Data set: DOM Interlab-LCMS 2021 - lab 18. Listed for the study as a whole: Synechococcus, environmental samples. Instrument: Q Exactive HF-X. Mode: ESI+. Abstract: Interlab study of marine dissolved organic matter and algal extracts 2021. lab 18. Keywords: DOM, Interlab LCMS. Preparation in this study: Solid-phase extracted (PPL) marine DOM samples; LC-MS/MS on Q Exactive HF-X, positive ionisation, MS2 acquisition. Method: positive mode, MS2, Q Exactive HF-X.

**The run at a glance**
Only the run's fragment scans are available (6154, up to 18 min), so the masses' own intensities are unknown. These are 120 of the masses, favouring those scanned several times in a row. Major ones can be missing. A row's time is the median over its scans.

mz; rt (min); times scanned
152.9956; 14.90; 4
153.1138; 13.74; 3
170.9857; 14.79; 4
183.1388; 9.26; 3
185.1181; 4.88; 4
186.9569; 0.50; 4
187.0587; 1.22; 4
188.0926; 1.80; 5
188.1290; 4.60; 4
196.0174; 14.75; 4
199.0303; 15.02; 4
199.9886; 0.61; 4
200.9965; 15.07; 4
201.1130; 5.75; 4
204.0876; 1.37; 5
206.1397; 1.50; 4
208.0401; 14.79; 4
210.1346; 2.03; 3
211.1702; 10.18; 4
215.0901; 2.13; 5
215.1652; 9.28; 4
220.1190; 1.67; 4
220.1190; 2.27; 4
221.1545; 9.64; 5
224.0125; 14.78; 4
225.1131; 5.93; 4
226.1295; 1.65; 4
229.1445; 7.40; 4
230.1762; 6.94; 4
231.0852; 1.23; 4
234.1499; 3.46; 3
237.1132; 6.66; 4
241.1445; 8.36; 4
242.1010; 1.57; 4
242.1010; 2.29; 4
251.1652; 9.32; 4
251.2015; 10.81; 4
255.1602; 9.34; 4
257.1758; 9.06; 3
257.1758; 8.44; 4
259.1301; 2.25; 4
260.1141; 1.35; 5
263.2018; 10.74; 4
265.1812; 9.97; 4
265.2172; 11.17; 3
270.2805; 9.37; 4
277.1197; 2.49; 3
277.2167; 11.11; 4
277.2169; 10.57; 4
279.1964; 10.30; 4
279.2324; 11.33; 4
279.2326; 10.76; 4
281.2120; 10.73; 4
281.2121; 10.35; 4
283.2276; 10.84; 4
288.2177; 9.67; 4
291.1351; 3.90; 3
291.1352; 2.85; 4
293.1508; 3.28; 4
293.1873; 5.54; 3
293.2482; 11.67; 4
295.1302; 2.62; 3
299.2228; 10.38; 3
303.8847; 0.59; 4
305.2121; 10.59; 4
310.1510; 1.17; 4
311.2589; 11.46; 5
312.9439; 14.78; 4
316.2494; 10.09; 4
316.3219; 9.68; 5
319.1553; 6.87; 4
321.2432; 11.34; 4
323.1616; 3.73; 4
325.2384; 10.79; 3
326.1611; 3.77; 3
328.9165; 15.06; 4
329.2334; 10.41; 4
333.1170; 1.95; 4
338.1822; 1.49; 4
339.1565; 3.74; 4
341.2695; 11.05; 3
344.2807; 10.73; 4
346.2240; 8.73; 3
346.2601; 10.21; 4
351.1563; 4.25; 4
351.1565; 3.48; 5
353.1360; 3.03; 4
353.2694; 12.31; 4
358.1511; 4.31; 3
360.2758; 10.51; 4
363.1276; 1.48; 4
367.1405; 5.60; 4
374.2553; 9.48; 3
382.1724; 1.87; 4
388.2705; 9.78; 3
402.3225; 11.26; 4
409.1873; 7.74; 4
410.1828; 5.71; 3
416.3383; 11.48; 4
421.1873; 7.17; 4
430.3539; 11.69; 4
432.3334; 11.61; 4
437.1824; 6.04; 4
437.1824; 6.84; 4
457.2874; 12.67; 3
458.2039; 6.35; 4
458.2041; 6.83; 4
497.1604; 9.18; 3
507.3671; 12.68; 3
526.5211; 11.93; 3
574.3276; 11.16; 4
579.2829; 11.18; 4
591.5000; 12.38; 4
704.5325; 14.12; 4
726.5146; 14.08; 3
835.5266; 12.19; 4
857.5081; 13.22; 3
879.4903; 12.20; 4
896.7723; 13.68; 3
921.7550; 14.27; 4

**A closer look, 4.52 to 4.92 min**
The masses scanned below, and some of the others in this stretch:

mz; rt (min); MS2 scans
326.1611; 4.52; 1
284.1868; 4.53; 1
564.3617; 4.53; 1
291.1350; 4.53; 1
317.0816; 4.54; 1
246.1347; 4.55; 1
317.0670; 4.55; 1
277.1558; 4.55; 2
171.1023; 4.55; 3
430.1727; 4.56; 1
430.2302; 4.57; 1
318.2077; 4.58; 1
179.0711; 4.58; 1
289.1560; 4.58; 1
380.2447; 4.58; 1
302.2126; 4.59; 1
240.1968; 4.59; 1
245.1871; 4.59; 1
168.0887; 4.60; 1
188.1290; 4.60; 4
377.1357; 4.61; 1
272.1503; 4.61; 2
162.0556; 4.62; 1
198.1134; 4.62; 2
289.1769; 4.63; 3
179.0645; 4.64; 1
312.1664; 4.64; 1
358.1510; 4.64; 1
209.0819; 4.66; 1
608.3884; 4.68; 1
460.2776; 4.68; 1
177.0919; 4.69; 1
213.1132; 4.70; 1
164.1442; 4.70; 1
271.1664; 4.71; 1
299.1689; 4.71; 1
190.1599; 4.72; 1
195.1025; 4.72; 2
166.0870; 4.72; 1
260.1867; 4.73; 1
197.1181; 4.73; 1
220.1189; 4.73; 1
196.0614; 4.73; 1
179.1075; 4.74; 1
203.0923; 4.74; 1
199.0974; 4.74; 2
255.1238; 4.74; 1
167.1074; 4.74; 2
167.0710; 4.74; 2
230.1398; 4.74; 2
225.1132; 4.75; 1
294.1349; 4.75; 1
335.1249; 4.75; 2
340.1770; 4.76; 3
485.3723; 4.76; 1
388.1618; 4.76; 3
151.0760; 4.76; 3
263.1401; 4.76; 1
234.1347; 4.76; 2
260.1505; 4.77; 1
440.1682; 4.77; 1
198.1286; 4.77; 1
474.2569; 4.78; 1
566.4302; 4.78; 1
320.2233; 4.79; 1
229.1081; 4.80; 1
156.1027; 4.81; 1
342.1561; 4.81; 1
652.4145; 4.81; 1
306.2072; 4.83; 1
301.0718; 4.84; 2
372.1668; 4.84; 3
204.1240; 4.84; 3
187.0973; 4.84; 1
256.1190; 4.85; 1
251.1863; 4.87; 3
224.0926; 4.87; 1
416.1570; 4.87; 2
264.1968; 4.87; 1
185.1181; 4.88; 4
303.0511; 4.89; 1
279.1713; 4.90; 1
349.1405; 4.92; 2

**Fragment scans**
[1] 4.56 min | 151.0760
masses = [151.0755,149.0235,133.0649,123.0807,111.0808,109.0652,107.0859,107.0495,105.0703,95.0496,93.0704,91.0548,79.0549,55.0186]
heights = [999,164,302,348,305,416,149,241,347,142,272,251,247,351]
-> Ion formula C9H11O2+; adduct and structure open. Estimated probability 0.98.
Peak formulas, by exact mass: 151.0755 = C9H11O2+ (precursor); 133.0649 = C9H9O+; 123.0807 = C8H11O+; 109.0652 = C7H9O+; 107.0859 = C8H11+; 107.0495 = C7H7O+; 105.0703 = C8H9+; 95.0496 = C6H7O+; 93.0704 = C7H9+; 91.0548 = C7H7+; 79.0549 = C6H7+; 55.0186 = C3H3O+

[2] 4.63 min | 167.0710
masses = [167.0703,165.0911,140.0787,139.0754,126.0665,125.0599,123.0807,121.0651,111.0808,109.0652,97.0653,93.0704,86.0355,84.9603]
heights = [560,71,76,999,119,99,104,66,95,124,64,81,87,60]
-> Ion formula C9H11O3+; adduct and structure open. Estimated probability 1.00.
Peak formulas, by exact mass: 167.0703 = C9H11O3+ (precursor); 139.0754 = C8H11O2+; 125.0599 = C7H9O2+; 123.0807 = C8H11O+; 121.0651 = C8H9O+; 111.0808 = C7H11O+; 109.0652 = C7H9O+; 97.0653 = C6H9O+; 93.0704 = C7H9+

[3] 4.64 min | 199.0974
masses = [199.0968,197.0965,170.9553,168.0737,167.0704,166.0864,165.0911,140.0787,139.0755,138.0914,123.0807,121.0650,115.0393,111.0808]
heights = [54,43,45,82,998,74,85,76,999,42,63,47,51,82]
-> Ion formula C10H15O4+; adduct and structure open. Estimated probability 1.00.
Peak formulas, by exact mass: 199.0968 = C10H15O4+ (precursor); 167.0704 = C9H11O3+; 139.0755 = C8H11O2+; 123.0807 = C8H11O+; 121.0650 = C8H9O+; 115.0393 = C5H7O3+; 111.0808 = C7H11O+

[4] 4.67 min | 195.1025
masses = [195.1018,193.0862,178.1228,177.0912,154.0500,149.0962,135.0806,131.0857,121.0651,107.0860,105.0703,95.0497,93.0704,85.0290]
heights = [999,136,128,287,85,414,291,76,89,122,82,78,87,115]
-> Ion formula C11H15O3+; adduct and structure open. Estimated probability 1.00.
Peak formulas, by exact mass: 195.1018 = C11H15O3+ (precursor); 177.0912 = C11H13O2+; 149.0962 = C10H13O+; 135.0806 = C9H11O+; 131.0857 = C10H11+; 121.0651 = C8H9O+; 107.0860 = C8H11+; 105.0703 = C8H9+; 95.0497 = C6H7O+; 93.0704 = C7H9+; 85.0290 = C4H5O2+

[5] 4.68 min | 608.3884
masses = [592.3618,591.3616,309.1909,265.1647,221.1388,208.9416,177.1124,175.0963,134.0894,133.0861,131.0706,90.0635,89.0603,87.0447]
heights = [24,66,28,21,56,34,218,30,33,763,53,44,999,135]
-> [M+NH4]+ of C26H54O14. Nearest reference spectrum HO-PEG13-OH, OCCOCCOCCOCCOCCOCCOCCOCCOCCOCCOCCOCCOCCO; the fit is partial, so an isomer is as likely.
Peak formulas, by exact mass: 309.1909 = C14H29O7+; 265.1647 = C12H25O6+; 221.1388 = C10H21O5+; 177.1124 = C8H17O4+; 133.0861 = C6H13O3+; 89.0603 = C4H9O2+; 87.0447 = C4H7O2+

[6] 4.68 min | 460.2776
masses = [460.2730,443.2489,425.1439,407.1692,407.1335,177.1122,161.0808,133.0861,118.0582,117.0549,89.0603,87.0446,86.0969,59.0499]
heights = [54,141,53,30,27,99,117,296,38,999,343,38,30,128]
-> Likely COC(=O)COCCOCCOCCOCCOCCOCCOCCOCCO (C19H38O11, [M+NH4]+). Estimated probability 0.71.
Peak formulas, by exact mass: 460.2730 = C19H42NO11+ (precursor); 443.2489 = C19H39O11+; 177.1122 = C8H17O4+ (*CCOCCOCCOCCO); 161.0808 = C7H13O4+; 133.0861 = C6H13O3+ (*CCOCCOCCO); 117.0549 = C5H9O3+; 89.0603 = C4H9O2+ (*CCOCCO); 59.0499 = C3H7O+
Ranked candidates for C19H38O11 [M+NH4]+: COC(=O)COCCOCCOCCOCCOCCOCCOCCOCCO 71%; O=C(O)CCOCCOCCOCCOCCOCCOCCOCCOCCO 5%; something else 24%

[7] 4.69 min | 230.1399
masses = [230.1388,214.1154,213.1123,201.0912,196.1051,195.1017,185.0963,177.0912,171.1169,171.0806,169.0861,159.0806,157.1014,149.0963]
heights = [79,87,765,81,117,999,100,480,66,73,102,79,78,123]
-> Ion C11H20NO4+, likely [M+NH4]+ of C11H16O4; structure open. Estimated probability 0.98.
Peak formulas, by exact mass: 230.1388 = C11H20NO4+ (precursor); 213.1123 = C11H17O4+; 195.1017 = C11H15O3+; 177.0912 = C11H13O2+; 169.0861 = C9H13O3+; 159.0806 = C11H11O+; 149.0963 = C10H13O+

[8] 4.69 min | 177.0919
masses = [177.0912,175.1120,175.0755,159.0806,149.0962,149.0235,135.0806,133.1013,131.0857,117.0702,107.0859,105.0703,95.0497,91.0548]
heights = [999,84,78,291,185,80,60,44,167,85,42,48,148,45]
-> Ion formula C11H13O2+; adduct and structure open. Estimated probability 1.00.
Peak formulas, by exact mass: 177.0912 = C11H13O2+ (precursor); 159.0806 = C11H11O+; 149.0962 = C10H13O+; 135.0806 = C9H11O+; 133.1013 = C10H13+; 131.0857 = C10H11+; 117.0702 = C9H9+; 107.0859 = C8H11+; 105.0703 = C8H9+; 95.0497 = C6H7O+; 91.0548 = C7H7+

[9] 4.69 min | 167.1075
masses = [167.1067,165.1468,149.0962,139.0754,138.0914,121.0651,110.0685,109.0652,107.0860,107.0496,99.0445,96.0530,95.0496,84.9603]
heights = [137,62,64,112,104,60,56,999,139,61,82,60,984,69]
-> Ion formula C10H15O2+; adduct and structure open. Estimated probability 1.00.
Peak formulas, by exact mass: 167.1067 = C10H15O2+ (precursor); 149.0962 = C10H13O+; 139.0754 = C8H11O2+; 121.0651 = C8H9O+; 109.0652 = C7H9O+; 107.0860 = C8H11+; 107.0496 = C7H7O+; 99.0445 = C5H7O2+; 95.0496 = C6H7O+

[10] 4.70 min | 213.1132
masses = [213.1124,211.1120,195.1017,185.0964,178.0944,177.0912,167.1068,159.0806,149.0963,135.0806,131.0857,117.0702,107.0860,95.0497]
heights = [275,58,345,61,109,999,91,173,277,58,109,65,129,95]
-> Ion formula C11H17O4+; adduct and structure open. Estimated probability 1.00.
Peak formulas, by exact mass: 213.1124 = C11H17O4+ (precursor); 195.1017 = C11H15O3+; 177.0912 = C11H13O2+; 167.1068 = C10H15O2+; 159.0806 = C11H11O+; 149.0963 = C10H13O+; 135.0806 = C9H11O+; 131.0857 = C10H11+; 117.0702 = C9H9+; 107.0860 = C8H11+; 95.0497 = C6H7O+

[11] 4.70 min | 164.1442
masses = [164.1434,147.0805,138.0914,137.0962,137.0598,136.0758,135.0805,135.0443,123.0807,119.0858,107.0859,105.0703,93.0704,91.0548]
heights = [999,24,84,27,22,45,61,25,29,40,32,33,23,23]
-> Ion C11H18N+, likely [M+H]+ of C11H17N; structure open.

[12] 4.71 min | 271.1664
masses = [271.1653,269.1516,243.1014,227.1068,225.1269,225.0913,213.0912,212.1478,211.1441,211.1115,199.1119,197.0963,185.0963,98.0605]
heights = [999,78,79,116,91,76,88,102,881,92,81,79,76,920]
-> Ion formula C13H23N2O4+; adduct and structure open. Another ion of the same compound would help confirm this. Estimated probability 0.98.
Peak formulas, by exact mass: 271.1653 = C13H23N2O4+ (precursor); 211.1441 = C11H19N2O2+; 98.0605 = C5H8NO+

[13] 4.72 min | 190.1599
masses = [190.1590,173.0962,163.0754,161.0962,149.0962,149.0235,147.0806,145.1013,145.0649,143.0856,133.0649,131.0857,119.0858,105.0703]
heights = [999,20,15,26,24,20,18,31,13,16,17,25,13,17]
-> Tentative composition C13H20N+.

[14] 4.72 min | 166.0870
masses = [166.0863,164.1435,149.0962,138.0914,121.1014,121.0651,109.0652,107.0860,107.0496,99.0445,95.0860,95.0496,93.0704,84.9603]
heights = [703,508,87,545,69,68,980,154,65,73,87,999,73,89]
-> Ion formula C9H12NO2+; adduct and structure open. Estimated probability 0.99.
Peak formulas, by exact mass: 166.0863 = C9H12NO2+ (precursor); 138.0914 = C8H12NO+; 121.0651 = C8H9O+; 109.0652 = C7H9O+; 107.0860 = C8H11+; 107.0496 = C7H7O+; 99.0445 = C5H7O2+; 95.0860 = C7H11+; 95.0496 = C6H7O+; 93.0704 = C7H9+

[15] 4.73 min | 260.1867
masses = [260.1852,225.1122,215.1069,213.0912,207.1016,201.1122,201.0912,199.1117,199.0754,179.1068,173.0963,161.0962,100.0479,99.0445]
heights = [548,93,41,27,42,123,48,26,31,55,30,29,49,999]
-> Ion formula C13H26NO4+; adduct and structure open. Estimated probability 0.99.
Peak formulas, by exact mass: 260.1852 = C13H26NO4+ (precursor); 201.1122 = C10H17O4+; 179.1068 = C11H15O2+; 99.0445 = C5H7O2+

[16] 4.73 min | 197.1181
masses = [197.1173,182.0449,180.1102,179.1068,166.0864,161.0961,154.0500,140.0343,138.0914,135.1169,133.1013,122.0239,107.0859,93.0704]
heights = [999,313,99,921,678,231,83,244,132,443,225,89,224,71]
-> Likely Loliolide, CC1(C)CC(O)CC2(C)OC(=O)C=C12 (C11H16O3, [M+H]+). Estimated probability 0.79. Likely class: Benzofurans.
Peak formulas, by exact mass: 197.1173 = C11H17O3+ (precursor); 179.1068 = C11H15O2+; 161.0961 = C11H13O+; 135.1169 = C10H15+; 133.1013 = C10H13+; 107.0859 = C8H11+; 93.0704 = C7H9+
Ranked candidates for C11H16O3 [M+H]+: Loliolide, CC1(C)CC(O)CC2(C)OC(=O)C=C12 79%; something else 21%

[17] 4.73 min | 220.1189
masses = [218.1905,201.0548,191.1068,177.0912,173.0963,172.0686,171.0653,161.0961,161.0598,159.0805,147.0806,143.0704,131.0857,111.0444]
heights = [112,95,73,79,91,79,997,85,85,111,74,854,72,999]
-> Ion formula C9H18NO5+; adduct and structure open. Another ion of the same compound would help confirm this. Estimated probability 0.98.
Peak formulas, by exact mass: 171.0653 = C8H11O4+; 143.0704 = C7H11O3+; 111.0444 = C6H7O2+

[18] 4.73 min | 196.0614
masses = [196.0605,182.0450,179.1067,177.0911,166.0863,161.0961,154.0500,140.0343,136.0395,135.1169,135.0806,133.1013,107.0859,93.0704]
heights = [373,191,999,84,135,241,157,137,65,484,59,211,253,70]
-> Ion formula C9H10NO4+; adduct and structure open. Much of the strong signal is not assigned to this ion.

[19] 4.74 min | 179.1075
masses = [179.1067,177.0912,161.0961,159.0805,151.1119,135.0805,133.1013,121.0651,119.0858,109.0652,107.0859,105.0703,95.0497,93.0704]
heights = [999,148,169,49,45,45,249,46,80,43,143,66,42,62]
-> Ion formula C11H15O2+; adduct and structure open. Estimated probability 1.00.
Peak formulas, by exact mass: 179.1067 = C11H15O2+ (precursor); 161.0961 = C11H13O+; 151.1119 = C10H15O+; 135.0805 = C9H11O+; 133.1013 = C10H13+; 121.0651 = C8H9O+; 119.0858 = C9H11+; 109.0652 = C7H9O+; 107.0859 = C8H11+; 105.0703 = C8H9+; 95.0497 = C6H7O+; 93.0704 = C7H9+

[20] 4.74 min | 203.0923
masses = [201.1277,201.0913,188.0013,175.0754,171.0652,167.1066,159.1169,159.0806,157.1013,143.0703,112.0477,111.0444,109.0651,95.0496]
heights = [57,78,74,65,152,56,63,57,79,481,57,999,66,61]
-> Ion formula C9H15O5+; adduct and structure open. Another ion of the same compound would help confirm this. Estimated probability 0.98.
Peak formulas, by exact mass: 171.0652 = C8H11O4+; 143.0703 = C7H11O3+; 111.0444 = C6H7O2+; 109.0651 = C7H9O+; 95.0496 = C6H7O+

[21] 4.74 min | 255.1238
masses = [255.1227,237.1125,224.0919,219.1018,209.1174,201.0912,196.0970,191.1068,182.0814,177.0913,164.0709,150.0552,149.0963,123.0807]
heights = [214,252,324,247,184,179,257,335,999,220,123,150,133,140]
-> Ion C13H19O5+, likely [M+H]+ of C13H18O5; structure open.

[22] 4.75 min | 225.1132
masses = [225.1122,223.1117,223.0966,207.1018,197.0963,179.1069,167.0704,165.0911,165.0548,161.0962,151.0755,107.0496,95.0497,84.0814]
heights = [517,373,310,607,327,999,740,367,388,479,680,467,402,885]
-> Losses from the precursor: H2O to 207.1018, CH2O2 to 179.1069, C2H4O2 to 165.0911, CH2O2 + H2O to 161.0962. Fragments with one fitting formula: 107.0496 C7H7O+, 95.0497 C6H7O+, 84.0814 C5H10N+. Possible markers: 84.0814 (lysine or pipecolate immonium).

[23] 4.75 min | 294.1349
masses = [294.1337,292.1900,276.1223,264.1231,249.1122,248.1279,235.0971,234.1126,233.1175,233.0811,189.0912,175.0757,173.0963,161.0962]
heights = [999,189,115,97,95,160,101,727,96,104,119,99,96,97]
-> Ion formula C15H20NO5+; adduct and structure open. Estimated probability 1.00.
Peak formulas, by exact mass: 294.1337 = C15H20NO5+ (precursor); 276.1223 = C15H18NO4+; 264.1231 = C14H18NO4+; 249.1122 = C14H17O4+; 248.1279 = C14H18NO3+; 235.0971 = C13H15O4+; 234.1126 = C13H16NO3+; 233.1175 = C14H17O3+; 233.0811 = C13H13O4+; 189.0912 = C12H13O2+; 175.0757 = C11H11O2+; 173.0963 = C12H13O+; 161.0962 = C11H13O+

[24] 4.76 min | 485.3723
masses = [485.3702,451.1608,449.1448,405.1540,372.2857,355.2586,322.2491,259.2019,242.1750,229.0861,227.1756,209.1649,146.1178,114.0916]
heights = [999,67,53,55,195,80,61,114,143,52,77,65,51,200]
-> Ion C25H49N4O5+, likely [M+H]+ of C25H48N4O5; structure open. This scan alone may not settle the call. Estimated probability 0.80.
Peak formulas, by exact mass: 485.3702 = C25H49N4O5+ (precursor); 372.2857 = C19H38N3O4+; 355.2586 = C19H35N2O4+; 322.2491 = C18H32N3O2+; 259.2019 = C13H27N2O3+; 242.1750 = C13H24NO3+; 229.0861 = C14H13O3+; 227.1756 = C12H23N2O2+; 209.1649 = C12H21N2O+; 146.1178 = C7H16NO2+; 114.0916 = C6H12NO+
Ranked candidates for C25H48N4O5 [M+H]+: COC(=O)CCCCCNC(=O)CCCCCNC(=O)CCCCCNC(=O)CCCCCN (in silico) 15%; something else 85%

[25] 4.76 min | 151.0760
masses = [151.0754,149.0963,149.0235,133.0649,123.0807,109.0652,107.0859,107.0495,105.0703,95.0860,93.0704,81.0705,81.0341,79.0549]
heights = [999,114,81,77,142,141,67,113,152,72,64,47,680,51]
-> Ion formula C9H11O2+; adduct and structure open. Estimated probability 0.98.
Peak formulas, by exact mass: 151.0754 = C9H11O2+ (precursor); 133.0649 = C9H9O+; 123.0807 = C8H11O+; 109.0652 = C7H9O+; 107.0859 = C8H11+; 107.0495 = C7H7O+; 105.0703 = C8H9+; 95.0860 = C7H11+; 93.0704 = C7H9+; 81.0705 = C6H9+; 81.0341 = C5H5O+; 79.0549 = C6H7+

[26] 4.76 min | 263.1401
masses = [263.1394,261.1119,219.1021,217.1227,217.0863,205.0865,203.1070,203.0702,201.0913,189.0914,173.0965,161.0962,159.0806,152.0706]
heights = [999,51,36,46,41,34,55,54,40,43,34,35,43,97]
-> Tentative composition C14H19N2O3+. This spectrum alone may not be enough to confirm it. Estimated probability 0.69.
Peak formulas, by exact mass: 263.1394 = C14H19N2O3+ (precursor); 219.1021 = C13H15O3+; 217.0863 = C13H13O3+; 205.0865 = C12H13O3+; 203.1070 = C13H15O2+; 203.0702 = C12H11O3+; 201.0913 = C13H13O2+; 189.0914 = C12H13O2+; 173.0965 = C12H13O+; 161.0962 = C11H13O+; 159.0806 = C11H11O+; 152.0706 = C8H10NO2+

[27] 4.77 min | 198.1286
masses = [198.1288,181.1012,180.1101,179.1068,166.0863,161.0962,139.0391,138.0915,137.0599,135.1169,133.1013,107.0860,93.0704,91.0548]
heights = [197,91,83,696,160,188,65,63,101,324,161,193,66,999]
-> Ion formula C14H16N+; adduct and structure open.

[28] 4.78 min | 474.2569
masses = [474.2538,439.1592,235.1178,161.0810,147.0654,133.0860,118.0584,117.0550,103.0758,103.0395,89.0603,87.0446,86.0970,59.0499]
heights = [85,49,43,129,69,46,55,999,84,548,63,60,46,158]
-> [M+NH4]+ of C19H36O12; best candidate, uncertain: COC(=O)COCCOCCOCCOCCOCCOCCOCCOCC(=O)O. Estimated probability 0.69.
Peak formulas, by exact mass: 474.2538 = C19H40NO12+ (precursor); 235.1178 = C10H19O6+; 161.0810 = C7H13O4+; 147.0654 = C6H11O4+; 133.0860 = C6H13O3+; 117.0550 = C5H9O3+; 103.0758 = C5H11O2+; 103.0395 = C4H7O3+; 89.0603 = C4H9O2+; 87.0446 = C4H7O2+; 59.0499 = C3H7O+
Ranked candidates for C19H36O12 [M+NH4]+: COC(=O)COCCOCCOCCOCCOCCOCCOCCOCC(=O)O 69%; something else 31%

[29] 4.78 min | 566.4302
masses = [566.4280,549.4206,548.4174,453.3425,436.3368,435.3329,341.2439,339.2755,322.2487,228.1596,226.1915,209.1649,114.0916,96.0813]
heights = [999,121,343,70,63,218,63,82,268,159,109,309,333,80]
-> [M+H]+ of C30H55N5O5; best candidate, uncertain: O=C1CCCCCNC(=O)CCCCCNC(=O)CCCCCNC(=O)CCCCCNC(=O)CCCCCN1. Estimated probability 0.57.
Peak formulas, by exact mass: 566.4280 = C30H56N5O5+ (precursor); 548.4174 = C30H54N5O4+; 453.3425 = C24H45N4O4+; 435.3329 = C24H43N4O3+; 341.2439 = C18H33N2O4+; 339.2755 = C18H35N4O2+; 322.2487 = C18H32N3O2+; 228.1596 = C12H22NO3+; 226.1915 = C12H24N3O+; 209.1649 = C12H21N2O+; 114.0916 = C6H12NO+; 96.0813 = C6H10N+
Ranked candidates for C30H55N5O5 [M+H]+: O=C1CCCCCNC(=O)CCCCCNC(=O)CCCCCNC(=O)CCCCCNC(=O)CCCCCN1 57%; something else 43%

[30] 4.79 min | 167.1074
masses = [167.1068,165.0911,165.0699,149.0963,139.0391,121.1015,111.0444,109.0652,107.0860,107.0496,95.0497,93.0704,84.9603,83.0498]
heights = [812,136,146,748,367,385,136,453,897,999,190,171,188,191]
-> Ion formula C10H15O2+; adduct and structure open. Estimated probability 1.00.
Peak formulas, by exact mass: 167.1068 = C10H15O2+ (precursor); 149.0963 = C10H13O+; 111.0444 = C6H7O2+; 109.0652 = C7H9O+; 107.0860 = C8H11+; 107.0496 = C7H7O+; 95.0497 = C6H7O+; 93.0704 = C7H9+; 83.0498 = C5H7O+

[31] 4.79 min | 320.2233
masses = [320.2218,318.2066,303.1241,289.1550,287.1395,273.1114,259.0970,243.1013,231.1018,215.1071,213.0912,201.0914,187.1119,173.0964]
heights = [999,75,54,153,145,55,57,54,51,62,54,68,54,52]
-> Tentative composition C19H30NO3+.

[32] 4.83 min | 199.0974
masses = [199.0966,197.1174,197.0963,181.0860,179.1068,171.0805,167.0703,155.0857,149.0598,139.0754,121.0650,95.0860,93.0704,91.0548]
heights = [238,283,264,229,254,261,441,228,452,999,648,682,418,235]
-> Ion formula C10H15O4+; adduct and structure open. Estimated probability 1.00.
Peak formulas, by exact mass: 199.0966 = C10H15O4+ (precursor); 181.0860 = C10H13O3+; 167.0703 = C9H11O3+; 149.0598 = C9H9O2+; 139.0754 = C8H11O2+; 121.0650 = C8H9O+; 95.0860 = C7H11+; 93.0704 = C7H9+; 91.0548 = C7H7+
Ranked candidates for C10H14O4 [M+H]+: C=C1C2OC(OC)C3C1CC(O)C3O2 13%; methyl 2-[(4R)-3-ethylidene-2-oxooxan-4-yl]acetate, CC=C1C(=O)OCCC1CC(=O)OC 10%; COC(=O)C1C(C)=CC(=O)C(C)C1O 4%; something else 73%

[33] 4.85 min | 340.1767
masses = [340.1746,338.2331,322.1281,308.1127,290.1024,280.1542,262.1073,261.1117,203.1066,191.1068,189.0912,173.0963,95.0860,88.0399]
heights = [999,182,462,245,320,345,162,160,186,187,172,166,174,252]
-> Tentative composition C17H26NO6+. Estimated probability 0.72.
Peak formulas, by exact mass: 340.1746 = C17H26NO6+ (precursor); 280.1542 = C15H22NO4+; 262.1073 = C14H16NO4+; 261.1117 = C15H17O4+; 203.1066 = C13H15O2+; 191.1068 = C12H15O2+; 189.0912 = C12H13O2+; 173.0963 = C12H13O+; 95.0860 = C7H11+; 88.0399 = C3H6NO2+

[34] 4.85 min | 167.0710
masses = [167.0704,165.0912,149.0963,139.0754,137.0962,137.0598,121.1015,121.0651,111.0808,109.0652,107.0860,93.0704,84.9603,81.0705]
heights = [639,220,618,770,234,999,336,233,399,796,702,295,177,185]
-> Ion formula C9H11O3+; adduct and structure open. Estimated probability 1.00.
Peak formulas, by exact mass: 167.0704 = C9H11O3+ (precursor); 139.0754 = C8H11O2+; 137.0598 = C8H9O2+; 121.0651 = C8H9O+; 111.0808 = C7H11O+; 109.0652 = C7H9O+; 93.0704 = C7H9+; 81.0705 = C6H9+

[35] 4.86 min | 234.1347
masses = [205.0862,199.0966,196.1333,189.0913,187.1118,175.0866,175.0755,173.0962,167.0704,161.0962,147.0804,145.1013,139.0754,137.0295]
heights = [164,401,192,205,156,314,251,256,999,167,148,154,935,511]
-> Ion C10H20NO5+, likely [M+NH4]+ of C10H16O5; structure open.

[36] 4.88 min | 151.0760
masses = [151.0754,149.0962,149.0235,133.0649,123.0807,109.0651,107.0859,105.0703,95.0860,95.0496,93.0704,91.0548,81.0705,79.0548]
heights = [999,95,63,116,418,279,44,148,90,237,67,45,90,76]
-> Ion formula C9H11O2+; adduct and structure open. Estimated probability 1.00.
Peak formulas, by exact mass: 151.0754 = C9H11O2+ (precursor); 133.0649 = C9H9O+; 123.0807 = C8H11O+; 109.0651 = C7H9O+; 107.0859 = C8H11+; 105.0703 = C8H9+; 95.0860 = C7H11+; 95.0496 = C6H7O+; 93.0704 = C7H9+; 91.0548 = C7H7+; 81.0705 = C6H9+; 79.0548 = C6H7+

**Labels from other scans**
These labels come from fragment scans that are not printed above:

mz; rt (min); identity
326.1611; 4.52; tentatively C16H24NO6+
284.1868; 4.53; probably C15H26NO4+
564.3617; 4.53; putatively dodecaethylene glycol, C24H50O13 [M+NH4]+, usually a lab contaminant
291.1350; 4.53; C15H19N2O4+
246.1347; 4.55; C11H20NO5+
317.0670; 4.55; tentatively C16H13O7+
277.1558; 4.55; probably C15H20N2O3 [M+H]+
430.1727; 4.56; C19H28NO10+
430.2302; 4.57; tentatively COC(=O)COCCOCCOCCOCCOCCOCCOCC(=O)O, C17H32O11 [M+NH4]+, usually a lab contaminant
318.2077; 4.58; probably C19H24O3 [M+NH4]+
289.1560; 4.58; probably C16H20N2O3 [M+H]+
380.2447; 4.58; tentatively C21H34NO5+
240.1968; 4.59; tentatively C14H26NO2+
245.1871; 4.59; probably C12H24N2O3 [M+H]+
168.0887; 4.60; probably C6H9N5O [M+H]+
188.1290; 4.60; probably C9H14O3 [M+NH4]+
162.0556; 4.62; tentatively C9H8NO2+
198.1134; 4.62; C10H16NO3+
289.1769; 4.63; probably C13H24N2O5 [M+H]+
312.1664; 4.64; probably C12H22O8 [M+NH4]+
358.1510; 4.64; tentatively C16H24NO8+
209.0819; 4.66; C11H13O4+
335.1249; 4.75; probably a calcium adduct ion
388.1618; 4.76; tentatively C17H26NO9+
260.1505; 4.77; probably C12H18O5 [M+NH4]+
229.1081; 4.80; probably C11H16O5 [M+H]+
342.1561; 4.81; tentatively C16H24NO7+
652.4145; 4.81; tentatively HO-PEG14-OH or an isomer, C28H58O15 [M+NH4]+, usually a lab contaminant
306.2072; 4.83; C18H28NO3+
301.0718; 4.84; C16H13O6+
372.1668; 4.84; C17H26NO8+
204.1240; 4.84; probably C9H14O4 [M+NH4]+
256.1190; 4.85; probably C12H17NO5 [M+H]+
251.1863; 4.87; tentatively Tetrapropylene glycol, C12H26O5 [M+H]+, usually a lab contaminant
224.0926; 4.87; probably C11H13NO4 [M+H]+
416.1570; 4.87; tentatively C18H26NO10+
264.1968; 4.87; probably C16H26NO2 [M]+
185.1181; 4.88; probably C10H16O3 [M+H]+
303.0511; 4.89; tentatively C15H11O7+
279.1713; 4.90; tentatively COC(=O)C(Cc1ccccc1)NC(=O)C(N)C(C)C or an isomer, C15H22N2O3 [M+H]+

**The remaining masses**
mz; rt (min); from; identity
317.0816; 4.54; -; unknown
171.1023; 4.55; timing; probably [M+H]+ of the molecule that gives 188.1290 (C9H14O3)
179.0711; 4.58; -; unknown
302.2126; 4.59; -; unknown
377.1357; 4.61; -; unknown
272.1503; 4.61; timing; probably [M+H-NH3]+ of the molecule that gives 289.1769 (C13H24N2O5)
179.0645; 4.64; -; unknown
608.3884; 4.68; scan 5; tentatively HO-PEG13-OH or an isomer, C26H54O14 [M+NH4]+, usually a lab contaminant
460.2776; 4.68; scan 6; likely COC(=O)COCCOCCOCCOCCOCCOCCOCCOCCO, C19H38O11 [M+NH4]+, usually a lab contaminant
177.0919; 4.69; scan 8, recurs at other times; C11H13O2+ (perhaps background, or a peak's tail)
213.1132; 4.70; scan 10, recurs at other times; C11H17O4+ (perhaps background, or a peak's tail)
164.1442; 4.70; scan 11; probably C11H17N [M+H]+
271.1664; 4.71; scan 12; probably C13H23N2O4+
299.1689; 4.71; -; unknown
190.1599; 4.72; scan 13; tentatively C13H20N+
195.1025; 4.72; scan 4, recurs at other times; C11H15O3+ (perhaps background, or a peak's tail)
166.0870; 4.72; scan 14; C9H12NO2+
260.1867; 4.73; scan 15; C13H26NO4+
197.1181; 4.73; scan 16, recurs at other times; likely Loliolide, C11H16O3 [M+H]+ (perhaps background, or a peak's tail)
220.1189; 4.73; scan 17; probably C9H18NO5+
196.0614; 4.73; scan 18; probably C9H10NO4+ (the spectrum may be mixed)
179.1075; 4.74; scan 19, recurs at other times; C11H15O2+ (perhaps background, or a peak's tail)
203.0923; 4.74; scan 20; probably C9H15O5+
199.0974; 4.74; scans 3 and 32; C10H15O4+
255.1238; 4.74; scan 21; probably C13H18O5 [M+H]+
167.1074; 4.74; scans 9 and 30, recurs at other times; C10H15O2+ (perhaps background, or a peak's tail)
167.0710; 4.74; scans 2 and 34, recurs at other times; C9H11O3+ (perhaps background, or a peak's tail)
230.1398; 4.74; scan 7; probably C11H16O4 [M+NH4]+
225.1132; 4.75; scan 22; unknown
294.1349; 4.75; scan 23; C15H20NO5+
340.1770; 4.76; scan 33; tentatively C17H26NO6+
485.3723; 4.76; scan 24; probably C25H48N4O5 [M+H]+
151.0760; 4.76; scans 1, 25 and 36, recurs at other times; C9H11O2+ (perhaps background, or a peak's tail)
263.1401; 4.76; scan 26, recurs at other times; tentatively C14H19N2O3+ (perhaps background, or a peak's tail)
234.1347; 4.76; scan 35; probably C10H16O5 [M+NH4]+
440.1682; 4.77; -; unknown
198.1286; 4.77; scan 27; probably C14H16N+
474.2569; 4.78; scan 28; tentatively COC(=O)COCCOCCOCCOCCOCCOCCOCCOCC(=O)O, C19H36O12 [M+NH4]+, usually a lab contaminant
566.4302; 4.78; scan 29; tentatively O=C1CCCCCNC(=O)CCCCCNC(=O)CCCCCNC(=O)CCCCCNC(=O)CCCCCN1, C30H55N5O5 [M+H]+, usually a lab contaminant
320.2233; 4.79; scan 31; tentatively C19H30NO3+
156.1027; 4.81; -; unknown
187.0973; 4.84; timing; probably [M+H]+ of the molecule that gives 204.1240 (C9H14O4)
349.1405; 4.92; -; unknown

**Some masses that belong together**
- At 4.60 min, 2 masses probably come from one molecule, C9H14O3: 188.1290 [M+NH4]+ and 171.1023 [M+H]+.
- At 4.63 min, 2 masses probably come from one molecule, C13H24N2O5: 289.1769 [M+H]+ and 272.1503 [M+H-NH3]+.
- At 4.84 min, 2 masses probably come from one molecule, C9H14O4: 204.1240 [M+NH4]+ and 187.0973 [M+H]+.